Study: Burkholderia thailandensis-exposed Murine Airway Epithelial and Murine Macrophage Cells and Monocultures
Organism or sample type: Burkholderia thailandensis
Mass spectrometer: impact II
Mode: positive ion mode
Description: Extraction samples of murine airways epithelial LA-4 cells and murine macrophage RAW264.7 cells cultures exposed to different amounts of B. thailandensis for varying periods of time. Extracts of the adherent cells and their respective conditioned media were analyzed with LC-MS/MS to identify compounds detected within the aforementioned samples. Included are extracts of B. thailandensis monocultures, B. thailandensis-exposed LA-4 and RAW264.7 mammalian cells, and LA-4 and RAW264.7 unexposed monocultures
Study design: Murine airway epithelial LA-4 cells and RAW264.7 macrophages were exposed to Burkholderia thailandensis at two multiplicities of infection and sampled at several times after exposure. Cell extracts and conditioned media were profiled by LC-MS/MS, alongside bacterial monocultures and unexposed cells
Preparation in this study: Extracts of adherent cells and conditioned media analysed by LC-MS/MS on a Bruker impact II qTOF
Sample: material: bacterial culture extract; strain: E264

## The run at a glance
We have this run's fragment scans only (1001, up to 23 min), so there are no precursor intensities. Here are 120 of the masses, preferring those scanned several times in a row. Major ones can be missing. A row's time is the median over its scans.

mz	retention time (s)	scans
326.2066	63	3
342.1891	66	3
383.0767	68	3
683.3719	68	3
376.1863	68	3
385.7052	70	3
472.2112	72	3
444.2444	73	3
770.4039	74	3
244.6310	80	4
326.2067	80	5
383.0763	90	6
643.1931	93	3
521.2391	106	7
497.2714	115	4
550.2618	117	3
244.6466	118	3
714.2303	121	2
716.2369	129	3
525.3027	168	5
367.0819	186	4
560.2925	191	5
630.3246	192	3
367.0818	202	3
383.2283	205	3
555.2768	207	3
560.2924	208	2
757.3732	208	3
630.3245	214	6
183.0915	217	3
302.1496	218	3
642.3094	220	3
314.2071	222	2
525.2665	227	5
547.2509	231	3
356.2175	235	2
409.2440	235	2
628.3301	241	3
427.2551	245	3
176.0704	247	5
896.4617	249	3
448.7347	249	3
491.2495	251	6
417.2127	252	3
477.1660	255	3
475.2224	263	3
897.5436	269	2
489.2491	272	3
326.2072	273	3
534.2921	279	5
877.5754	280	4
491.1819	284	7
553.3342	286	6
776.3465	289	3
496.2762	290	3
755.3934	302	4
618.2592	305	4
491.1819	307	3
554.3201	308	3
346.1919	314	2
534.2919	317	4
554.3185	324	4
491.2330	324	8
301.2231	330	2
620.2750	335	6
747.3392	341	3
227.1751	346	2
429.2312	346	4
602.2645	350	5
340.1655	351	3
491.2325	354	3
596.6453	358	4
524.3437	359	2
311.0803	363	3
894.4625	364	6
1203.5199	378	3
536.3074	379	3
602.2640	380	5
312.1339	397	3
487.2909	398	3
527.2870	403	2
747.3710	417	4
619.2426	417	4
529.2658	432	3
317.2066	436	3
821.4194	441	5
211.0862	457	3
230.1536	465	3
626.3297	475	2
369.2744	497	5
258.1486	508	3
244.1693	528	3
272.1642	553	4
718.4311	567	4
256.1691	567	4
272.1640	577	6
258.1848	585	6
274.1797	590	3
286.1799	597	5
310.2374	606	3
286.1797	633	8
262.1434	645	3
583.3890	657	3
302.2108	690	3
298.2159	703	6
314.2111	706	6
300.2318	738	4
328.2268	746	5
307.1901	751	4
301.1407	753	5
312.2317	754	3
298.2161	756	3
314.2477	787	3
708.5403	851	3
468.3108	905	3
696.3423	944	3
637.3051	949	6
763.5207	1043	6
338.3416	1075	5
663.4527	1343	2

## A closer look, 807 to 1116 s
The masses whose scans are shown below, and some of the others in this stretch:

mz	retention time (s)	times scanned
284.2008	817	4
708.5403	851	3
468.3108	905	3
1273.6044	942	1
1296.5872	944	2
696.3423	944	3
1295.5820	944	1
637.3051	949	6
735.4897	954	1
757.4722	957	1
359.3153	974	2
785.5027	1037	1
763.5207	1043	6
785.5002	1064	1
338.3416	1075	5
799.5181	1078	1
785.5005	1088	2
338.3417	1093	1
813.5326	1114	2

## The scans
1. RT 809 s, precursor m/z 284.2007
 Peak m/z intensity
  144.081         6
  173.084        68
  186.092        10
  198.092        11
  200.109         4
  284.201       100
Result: Tentatively 3-methyl-2-[(E)-non-2-enyl]-1H-quinolin-4-one, CCCCCCC=CCc1[nH]c2ccccc2c(=O)c1C or a related isomer (C19H25NO, [M+H]+). Likely class: Quinolines and derivatives.
Annotated peaks: 284.201 C19H26NO+ precursor; 198.092 C13H12NO+ loss of C6H14; 186.092 C12H12NO+ loss of C7H14; 173.084 C11H11NO+•; 144.081 C10H10N+ loss of C9H16O
Chance of each structure for C19H25NO [M+H]+: 0.31 3-methyl-2-[(E)-non-2-enyl]-1H-quinolin-4-one, CCCCCCC=CCc1[nH]c2ccccc2c(=O)c1C; 0.69 something else

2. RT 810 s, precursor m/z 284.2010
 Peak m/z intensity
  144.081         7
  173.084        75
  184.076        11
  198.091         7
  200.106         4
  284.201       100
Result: Tentatively 3-methyl-2-[(E)-non-2-enyl]-1H-quinolin-4-one, CCCCCCC=CCc1[nH]c2ccccc2c(=O)c1C or a related isomer (C19H25NO, [M+H]+). Likely class: Quinolines and derivatives.
Annotated peaks: 284.201 C19H26NO+ precursor; 200.106 C13H14NO+ loss of C6H12; 198.091 C13H12NO+ loss of C6H14; 184.076 C12H10NO+ loss of C7H16; 173.084 C11H11NO+•; 144.081 C10H10N+ loss of C9H16O
Chance of each structure for C19H25NO [M+H]+: 0.30 3-methyl-2-[(E)-non-2-enyl]-1H-quinolin-4-one, CCCCCCC=CCc1[nH]c2ccccc2c(=O)c1C; 0.70 something else

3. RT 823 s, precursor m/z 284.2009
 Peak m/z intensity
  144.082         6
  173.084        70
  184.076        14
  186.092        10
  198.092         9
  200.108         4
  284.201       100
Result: Tentatively 3-methyl-2-[(E)-non-2-enyl]-1H-quinolin-4-one, CCCCCCC=CCc1[nH]c2ccccc2c(=O)c1C (C19H25NO, [M+H]+). Likely class: Quinolines and derivatives.
Annotated peaks: 284.201 C19H26NO+ precursor; 200.108 C13H14NO+ loss of C6H12; 198.092 C13H12NO+ loss of C6H14; 186.092 C12H12NO+ loss of C7H14; 184.076 C12H10NO+ loss of C7H16; 173.084 C11H11NO+•; 144.082 C10H10N+ loss of C9H16O
Chance of each structure for C19H25NO [M+H]+: 0.61 3-methyl-2-[(E)-non-2-enyl]-1H-quinolin-4-one, CCCCCCC=CCc1[nH]c2ccccc2c(=O)c1C; 0.06 2-methyl-3-[(Z)-non-2-enyl]-1H-quinolin-4-one, CCCCCCC=CCc1c(C)[nH]c2ccccc2c1=O; 0.33 something else

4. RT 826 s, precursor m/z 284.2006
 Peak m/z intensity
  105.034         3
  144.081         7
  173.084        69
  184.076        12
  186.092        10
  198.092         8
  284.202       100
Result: Tentatively 3-methyl-2-[(E)-non-2-enyl]-1H-quinolin-4-one, CCCCCCC=CCc1[nH]c2ccccc2c(=O)c1C (C19H25NO, [M+H]+). Likely class: Quinolines and derivatives.
Annotated peaks: 284.202 C19H26NO+ precursor; 198.092 C13H12NO+ loss of C6H14; 186.092 C12H12NO+ loss of C7H14; 184.076 C12H10NO+ loss of C7H16; 173.084 C11H11NO+•; 144.081 C10H10N+ loss of C9H16O; 105.034 C7H5O+ loss of C12H21N
Chance of each structure for C19H25NO [M+H]+: 0.60 3-methyl-2-[(E)-non-2-enyl]-1H-quinolin-4-one, CCCCCCC=CCc1[nH]c2ccccc2c(=O)c1C; 0.06 2-methyl-3-[(Z)-non-2-enyl]-1H-quinolin-4-one, CCCCCCC=CCc1c(C)[nH]c2ccccc2c1=O; 0.34 something else

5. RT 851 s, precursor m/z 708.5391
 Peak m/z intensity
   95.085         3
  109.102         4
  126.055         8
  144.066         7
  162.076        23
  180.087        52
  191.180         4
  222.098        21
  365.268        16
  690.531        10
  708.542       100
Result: Tentatively Bacteriohopanetetrol carbapseudopentose ether, CC(CCC(O)C(O)C(O)COC1C(N)C(O)C(O)C1(O)CO)C1CCC2(C)C1CCC1(C)C2CCC2C3(C)CCCC(C)(C)C3CCC21C (C41H73NO8, [M+H]+). Likely class: Prenol lipids.
Annotated peaks: 708.542 C41H74NO8+ precursor; 690.531 C41H72NO7+ loss of H2O; 365.268 C22H37O4+; 222.098 C8H16NO6+; 191.180 C14H23+; 180.087 C6H14NO5+; 162.076 C6H12NO4+; 144.066 C6H10NO3+; 126.055 C6H8NO2+; 109.102 C8H13+; 95.085 C7H11+
Chance of each structure for C41H73NO8 [M+H]+: 0.65 Bacteriohopanetetrol carbapseudopentose ether, CC(CCC(O)C(O)C(O)COC1C(N)C(O)C(O)C1(O)CO)C1CCC2(C)C1CCC1(C)C2CCC2C3(C)CCCC(C)(C)C3CCC21C; 0.04 Bacteriohopanetetrol glucosamine, CC(CCC(O)C(O)C(O)COC1OC(CO)C(O)C(O)C1N)C1CCC2(C)C1CCC1(C)C2CCC2C3(C)CCCC(C)(C)C3CCC21C; 0.31 something else

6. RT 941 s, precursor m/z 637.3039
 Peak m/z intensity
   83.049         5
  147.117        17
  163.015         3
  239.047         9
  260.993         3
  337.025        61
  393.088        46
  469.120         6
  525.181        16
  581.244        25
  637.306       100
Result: Tentatively CC(C)(C)c1ccc(OP2(=O)OCC3(CO2)COP(=O)(Oc2ccc(C(C)(C)C)cc2C(C)(C)C)OC3)c(C(C)(C)C)c1 (C33H50O8P2, [M+H]+).
Annotated peaks: 637.306 C33H51O8P2+ precursor; 581.244 C29H43O8P2+ loss of C4H8; 525.181 C25H35O8P2+ loss of C8H16; 337.025 C11H15O8P2+; 260.993 C5H11O8P2+; 239.047 C11H12O4P+; 163.015 C5H8O4P+; 147.117 C11H15+; 83.049 C5H7O+
Chance of each structure for C33H50O8P2 [M+H]+: 0.64 CC(C)(C)c1ccc(OP2(=O)OCC3(CO2)COP(=O)(Oc2ccc(C(C)(C)C)cc2C(C)(C)C)OC3)c(C(C)(C)C)c1; 0.36 something else

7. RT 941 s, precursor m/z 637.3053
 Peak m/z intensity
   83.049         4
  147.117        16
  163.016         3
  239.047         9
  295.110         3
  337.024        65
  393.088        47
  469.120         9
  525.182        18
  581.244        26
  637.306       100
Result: Tentatively CC(C)(C)c1ccc(OP2(=O)OCC3(CO2)COP(=O)(Oc2ccc(C(C)(C)C)cc2C(C)(C)C)OC3)c(C(C)(C)C)c1 (C33H50O8P2, [M+H]+).
Annotated peaks: 637.306 C33H51O8P2+ precursor; 581.244 C29H43O8P2+ loss of C4H8; 525.182 C25H35O8P2+ loss of C8H16; 337.024 C11H15O8P2+; 295.110 C15H20O4P+; 239.047 C11H12O4P+; 163.016 C5H8O4P+; 147.117 C11H15+; 83.049 C5H7O+
Chance of each structure for C33H50O8P2 [M+H]+: 0.64 CC(C)(C)c1ccc(OP2(=O)OCC3(CO2)COP(=O)(Oc2ccc(C(C)(C)C)cc2C(C)(C)C)OC3)c(C(C)(C)C)c1; 0.36 something else

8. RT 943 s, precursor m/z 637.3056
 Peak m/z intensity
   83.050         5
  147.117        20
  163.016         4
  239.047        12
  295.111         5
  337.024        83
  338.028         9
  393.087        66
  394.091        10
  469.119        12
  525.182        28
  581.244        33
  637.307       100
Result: Ion formula probably C33H51O8P2+.
Annotated peaks: 637.307 C33H51O8P2+ precursor; 581.244 C29H43O8P2+ loss of C4H8; 525.182 C25H35O8P2+ loss of C8H16; 469.119 C21H27O8P2+ loss of C12H24; 393.087 C15H23O8P2+; 337.024 C11H15O8P2+; 239.047 C11H12O4P+; 163.016 C5H8O4P+; 147.117 C11H15+; 83.050 C5H7O+
Chance of each structure for C33H50O8P2 [M+H]+: 0.47 CC(C)(C)c1ccc(OP2(=O)OCC3(CO2)COP(=O)(Oc2ccc(C(C)(C)C)cc2C(C)(C)C)OC3)c(C(C)(C)C)c1; 0.53 something else

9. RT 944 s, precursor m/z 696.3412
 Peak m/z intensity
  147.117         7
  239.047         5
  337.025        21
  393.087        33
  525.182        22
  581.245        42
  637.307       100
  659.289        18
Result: Candidate ion formulas, none certain: C35H56NO9P2+, score 0.18.

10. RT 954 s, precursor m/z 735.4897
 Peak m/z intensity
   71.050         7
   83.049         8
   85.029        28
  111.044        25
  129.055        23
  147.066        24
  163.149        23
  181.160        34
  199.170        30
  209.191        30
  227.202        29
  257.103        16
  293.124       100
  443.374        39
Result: Likely formula C38H70O13 ([M+H]+, ion C38H71O13+). Likely class: Fatty Acyls.
Annotated peaks: 443.374 C26H51O5+; 293.124 C12H21O8+; 199.170 C12H23O2+; 147.066 C6H11O4+; 129.055 C6H9O3+; 111.044 C6H7O2+; 85.029 C4H5O2+; 83.049 C5H7O+; 71.050 C4H7O+
Chance of each structure for C38H70O13 [M+H]+: 0.12 CCCCCCCCCCCC(CC(=O)OC(CCCCCCCCC)CC(=O)O)OC1OC(C)C(O)C(O)C1OC1OC(C)C(O)C(O)C1O (in silico); 0.06 CCCCCCCCCCCC(CC(=O)O)OC(=O)CC(CCCCCCCCC)OC1OC(C)C(O)C(O)C1OC1OC(C)C(O)C(O)C1O (in silico); 0.82 something else

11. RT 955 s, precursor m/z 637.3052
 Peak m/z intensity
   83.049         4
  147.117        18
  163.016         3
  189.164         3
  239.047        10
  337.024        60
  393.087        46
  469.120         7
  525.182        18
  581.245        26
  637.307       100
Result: Tentatively CC(C)(C)c1ccc(OP2(=O)OCC3(CO2)COP(=O)(Oc2ccc(C(C)(C)C)cc2C(C)(C)C)OC3)c(C(C)(C)C)c1 (C33H50O8P2, [M+H]+).
Annotated peaks: 637.307 C33H51O8P2+ precursor; 393.087 C15H23O8P2+; 337.024 C11H15O8P2+; 239.047 C11H12O4P+; 189.164 C14H21+; 163.016 C5H8O4P+; 147.117 C11H15+; 83.049 C5H7O+
Chance of each structure for C33H50O8P2 [M+H]+: 0.64 CC(C)(C)c1ccc(OP2(=O)OCC3(CO2)COP(=O)(Oc2ccc(C(C)(C)C)cc2C(C)(C)C)OC3)c(C(C)(C)C)c1; 0.36 something else

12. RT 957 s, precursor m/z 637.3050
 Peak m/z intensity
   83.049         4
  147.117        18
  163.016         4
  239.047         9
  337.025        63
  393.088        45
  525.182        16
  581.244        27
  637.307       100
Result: Ion formula probably C33H51O8P2+.

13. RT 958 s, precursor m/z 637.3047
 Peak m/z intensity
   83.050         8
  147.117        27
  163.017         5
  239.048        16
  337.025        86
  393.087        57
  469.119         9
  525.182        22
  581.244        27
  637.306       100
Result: Tentatively CC(C)(C)c1ccc(OP2(=O)OCC3(CO2)COP(=O)(Oc2ccc(C(C)(C)C)cc2C(C)(C)C)OC3)c(C(C)(C)C)c1 (C33H50O8P2, [M+H]+).
Annotated peaks: 637.306 C33H51O8P2+ precursor; 581.244 C29H43O8P2+ loss of C4H8; 525.182 C25H35O8P2+ loss of C8H16; 393.087 C15H23O8P2+; 337.025 C11H15O8P2+; 147.117 C11H15+; 83.050 C5H7O+
Chance of each structure for C33H50O8P2 [M+H]+: 0.64 CC(C)(C)c1ccc(OP2(=O)OCC3(CO2)COP(=O)(Oc2ccc(C(C)(C)C)cc2C(C)(C)C)OC3)c(C(C)(C)C)c1; 0.36 something else

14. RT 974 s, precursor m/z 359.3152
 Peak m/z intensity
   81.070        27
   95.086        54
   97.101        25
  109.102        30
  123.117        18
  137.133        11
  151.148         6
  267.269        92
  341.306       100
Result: Probably MG 18:0, C21H42O4, as [M+H]+.
Annotated peaks: 341.306 C21H41O3+ loss of H2O; 267.269 C18H35O+ loss of C3H8O3; 151.148 C11H19+; 137.133 C10H17+; 123.117 C9H15+; 109.102 C8H13+; 97.101 C7H13+; 95.086 C7H11+; 81.070 C6H9+

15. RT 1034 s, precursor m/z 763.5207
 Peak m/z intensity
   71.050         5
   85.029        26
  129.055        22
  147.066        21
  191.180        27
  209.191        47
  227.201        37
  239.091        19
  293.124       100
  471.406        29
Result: Tentatively CCCCCCCCCCCC(CC(=O)O)OC(=O)CC(CCCCCCCCCCC)OC1OC(C)C(O)C(O)C1OC1OC(C)C(O)C(O)C1O or a related isomer (C40H74O13, [M+H]+). Likely class: Fatty Acyls.
Annotated peaks: 293.124 C12H21O8+; 239.091 C12H15O5+; 227.201 C14H27O2+; 191.180 C14H23+; 147.066 C6H11O4+; 129.055 C6H9O3+; 85.029 C4H5O2+; 71.050 C4H7O+

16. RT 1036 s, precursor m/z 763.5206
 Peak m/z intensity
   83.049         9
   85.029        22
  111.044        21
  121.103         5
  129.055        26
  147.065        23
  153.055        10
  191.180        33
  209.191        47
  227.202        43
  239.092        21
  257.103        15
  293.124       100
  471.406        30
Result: Tentatively CCCCCCCCCCCC(CC(=O)O)OC(=O)CC(CCCCCCCCCCC)OC1OC(C)C(O)C(O)C1OC1OC(C)C(O)C(O)C1O or a related isomer (C40H74O13, [M+H]+). Likely class: Fatty Acyls.
Annotated peaks: 471.406 C28H55O5+; 293.124 C12H21O8+; 257.103 C12H17O6+; 239.092 C12H15O5+; 209.191 C14H25O+; 191.180 C14H23+; 153.055 C8H9O3+; 147.065 C6H11O4+; 129.055 C6H9O3+; 111.044 C6H7O2+; 85.029 C4H5O2+; 83.049 C5H7O+

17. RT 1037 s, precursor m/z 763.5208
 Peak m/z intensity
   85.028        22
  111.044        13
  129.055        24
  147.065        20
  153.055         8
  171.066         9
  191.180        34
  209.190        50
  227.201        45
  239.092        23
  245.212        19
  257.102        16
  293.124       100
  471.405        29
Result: Ion formula C40H75O13+; adduct and structure open. Likely class: Fatty Acyls.
Annotated peaks: 471.405 C28H55O5+; 257.102 C12H17O6+; 245.212 C14H29O3+; 239.092 C12H15O5+; 227.201 C14H27O2+; 209.190 C14H25O+; 191.180 C14H23+; 171.066 C8H11O4+; 153.055 C8H9O3+; 147.065 C6H11O4+; 129.055 C6H9O3+; 111.044 C6H7O2+; 85.028 C4H5O2+

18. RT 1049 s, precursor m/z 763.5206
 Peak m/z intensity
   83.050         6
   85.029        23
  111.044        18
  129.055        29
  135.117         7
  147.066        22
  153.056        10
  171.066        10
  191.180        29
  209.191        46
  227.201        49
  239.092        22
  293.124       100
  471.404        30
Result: Tentatively CCCCCCCCCCCC(CC(=O)O)OC(=O)CC(CCCCCCCCCCC)OC1OC(C)C(O)C(O)C1OC1OC(C)C(O)C(O)C1O or a related isomer (C40H74O13, [M+H]+). Likely class: Fatty Acyls.
Annotated peaks: 471.404 C28H55O5+; 293.124 C12H21O8+; 239.092 C12H15O5+; 227.201 C14H27O2+; 209.191 C14H25O+; 191.180 C14H23+; 171.066 C8H11O4+; 153.056 C8H9O3+; 147.066 C6H11O4+; 135.117 C10H15+; 129.055 C6H9O3+; 111.044 C6H7O2+; 85.029 C4H5O2+; 83.050 C5H7O+

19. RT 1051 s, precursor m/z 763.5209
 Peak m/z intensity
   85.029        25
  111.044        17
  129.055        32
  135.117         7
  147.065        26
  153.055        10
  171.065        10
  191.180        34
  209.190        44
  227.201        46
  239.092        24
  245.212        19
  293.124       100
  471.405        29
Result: Tentatively CCCCCCCCCCCC(CC(=O)O)OC(=O)CC(CCCCCCCCCCC)OC1OC(C)C(O)C(O)C1OC1OC(C)C(O)C(O)C1O or a related isomer (C40H74O13, [M+H]+). Likely class: Fatty Acyls.
Annotated peaks: 471.405 C28H55O5+; 293.124 C12H21O8+; 245.212 C14H29O3+; 239.092 C12H15O5+; 227.201 C14H27O2+; 209.190 C14H25O+; 191.180 C14H23+; 171.065 C8H11O4+; 153.055 C8H9O3+; 147.065 C6H11O4+; 135.117 C10H15+; 129.055 C6H9O3+; 111.044 C6H7O2+; 85.029 C4H5O2+

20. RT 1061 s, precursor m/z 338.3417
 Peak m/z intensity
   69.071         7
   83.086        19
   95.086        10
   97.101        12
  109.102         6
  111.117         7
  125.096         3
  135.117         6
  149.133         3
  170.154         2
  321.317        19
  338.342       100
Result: A weak lead: FA 22:1 amide, C22H43NO, [M+H]+.
Annotated peaks: 338.342 C22H44NO+ precursor; 170.154 C10H20NO+ loss of C12H24; 149.133 C11H17+; 135.117 C10H15+; 125.096 C8H13O+; 111.117 C8H15+; 109.102 C8H13+; 97.101 C7H13+; 95.086 C7H11+; 83.086 C6H11+; 69.071 C5H9+

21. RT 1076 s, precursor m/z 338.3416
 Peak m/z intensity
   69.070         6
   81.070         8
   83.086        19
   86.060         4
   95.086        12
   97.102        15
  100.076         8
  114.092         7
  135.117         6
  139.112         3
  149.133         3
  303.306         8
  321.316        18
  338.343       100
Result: A weak lead: FA 22:1 amide, C22H43NO, [M+H]+.
Annotated peaks: 338.343 C22H44NO+ precursor; 149.133 C11H17+; 139.112 C9H15O+ loss of C13H29N; 135.117 C10H15+; 114.092 C6H12NO+; 100.076 C5H10NO+; 97.102 C7H13+; 95.086 C7H11+; 86.060 C4H8NO+; 83.086 C6H11+; 81.070 C6H9+; 69.070 C5H9+

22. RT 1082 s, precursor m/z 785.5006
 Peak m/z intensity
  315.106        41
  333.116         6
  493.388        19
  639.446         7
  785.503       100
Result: [M+Na]+ of C40H74O13; probably CCCCCCCCCCCC(CC(=O)O)OC(=O)CC(CCCCCCCCCCC)OC1OC(C)C(O)C(O)C1OC1OC(C)C(O)C(O)C1O or a near isomer. Likely class: Fatty Acyls.
Annotated peaks: 785.503 C40H74NaO13+ precursor; 639.446 C36H63O9+; 493.388 C30H53O5+; 333.116 C12H22NaO9+; 315.106 C12H20NaO8+

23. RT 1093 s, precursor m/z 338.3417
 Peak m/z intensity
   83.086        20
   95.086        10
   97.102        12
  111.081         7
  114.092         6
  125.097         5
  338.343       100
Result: Likely formula C22H43NO ([M+H]+, ion C22H44NO+).
Annotated peaks: 338.343 C22H44NO+ precursor; 125.097 C8H13O+; 114.092 C6H12NO+; 111.081 C7H11O+; 97.102 C7H13+; 95.086 C7H11+; 83.086 C6H11+

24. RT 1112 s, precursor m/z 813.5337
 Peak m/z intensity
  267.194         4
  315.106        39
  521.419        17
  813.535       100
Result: Ion formula probably C42H78NaO13+. This ion alone may not settle the call.

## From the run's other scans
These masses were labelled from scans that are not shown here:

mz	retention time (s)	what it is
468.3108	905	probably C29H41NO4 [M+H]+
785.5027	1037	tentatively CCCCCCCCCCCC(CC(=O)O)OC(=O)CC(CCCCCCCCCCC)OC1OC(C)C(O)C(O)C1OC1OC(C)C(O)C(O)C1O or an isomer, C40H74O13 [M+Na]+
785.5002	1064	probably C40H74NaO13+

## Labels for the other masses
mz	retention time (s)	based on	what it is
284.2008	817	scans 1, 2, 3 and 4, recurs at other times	tentatively 3-methyl-2-[(E)-non-2-enyl]-1H-quinolin-4-one or an isomer, C19H25NO [M+H]+ (perhaps background, or a peak's tail)
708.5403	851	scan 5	tentatively Bacteriohopanetetrol carbapseudopentose ether, C41H73NO8 [M+H]+
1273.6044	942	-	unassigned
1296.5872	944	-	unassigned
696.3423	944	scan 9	unassigned
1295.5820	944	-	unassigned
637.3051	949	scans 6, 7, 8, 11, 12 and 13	tentatively CC(C)(C)c1ccc(OP2(=O)OCC3(CO2)COP(=O)(Oc2ccc(C(C)(C)C)cc2C(C)(C)C)OC3)c(C(C)(C)C)c1, C33H50O8P2 [M+H]+, usually a lab contaminant
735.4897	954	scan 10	probably C38H70O13 [M+H]+
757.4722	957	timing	probably [M+Na]+ of the molecule that gives 735.4897 (C38H70O13)
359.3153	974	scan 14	likely MG 18:0, C21H42O4 [M+H]+
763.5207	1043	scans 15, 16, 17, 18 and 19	tentatively CCCCCCCCCCCC(CC(=O)O)OC(=O)CC(CCCCCCCCCCC)OC1OC(C)C(O)C(O)C1OC1OC(C)C(O)C(O)C1O or an isomer, C40H74O13 [M+H]+
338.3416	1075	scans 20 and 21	tentatively FA 22:1 amide, C22H43NO [M+H]+, usually a lab contaminant
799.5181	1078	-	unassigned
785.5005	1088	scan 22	likely CCCCCCCCCCCC(CC(=O)O)OC(=O)CC(CCCCCCCCCCC)OC1OC(C)C(O)C(O)C1OC1OC(C)C(O)C(O)C1O or an isomer, C40H74O13 [M+Na]+
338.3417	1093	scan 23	probably C22H43NO [M+H]+
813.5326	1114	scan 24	tentatively C42H78NaO13+

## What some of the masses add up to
- At 954 s, 2 masses probably come from one molecule, C38H70O13: 735.4897 [M+H]+ and 757.4722 [M+Na]+.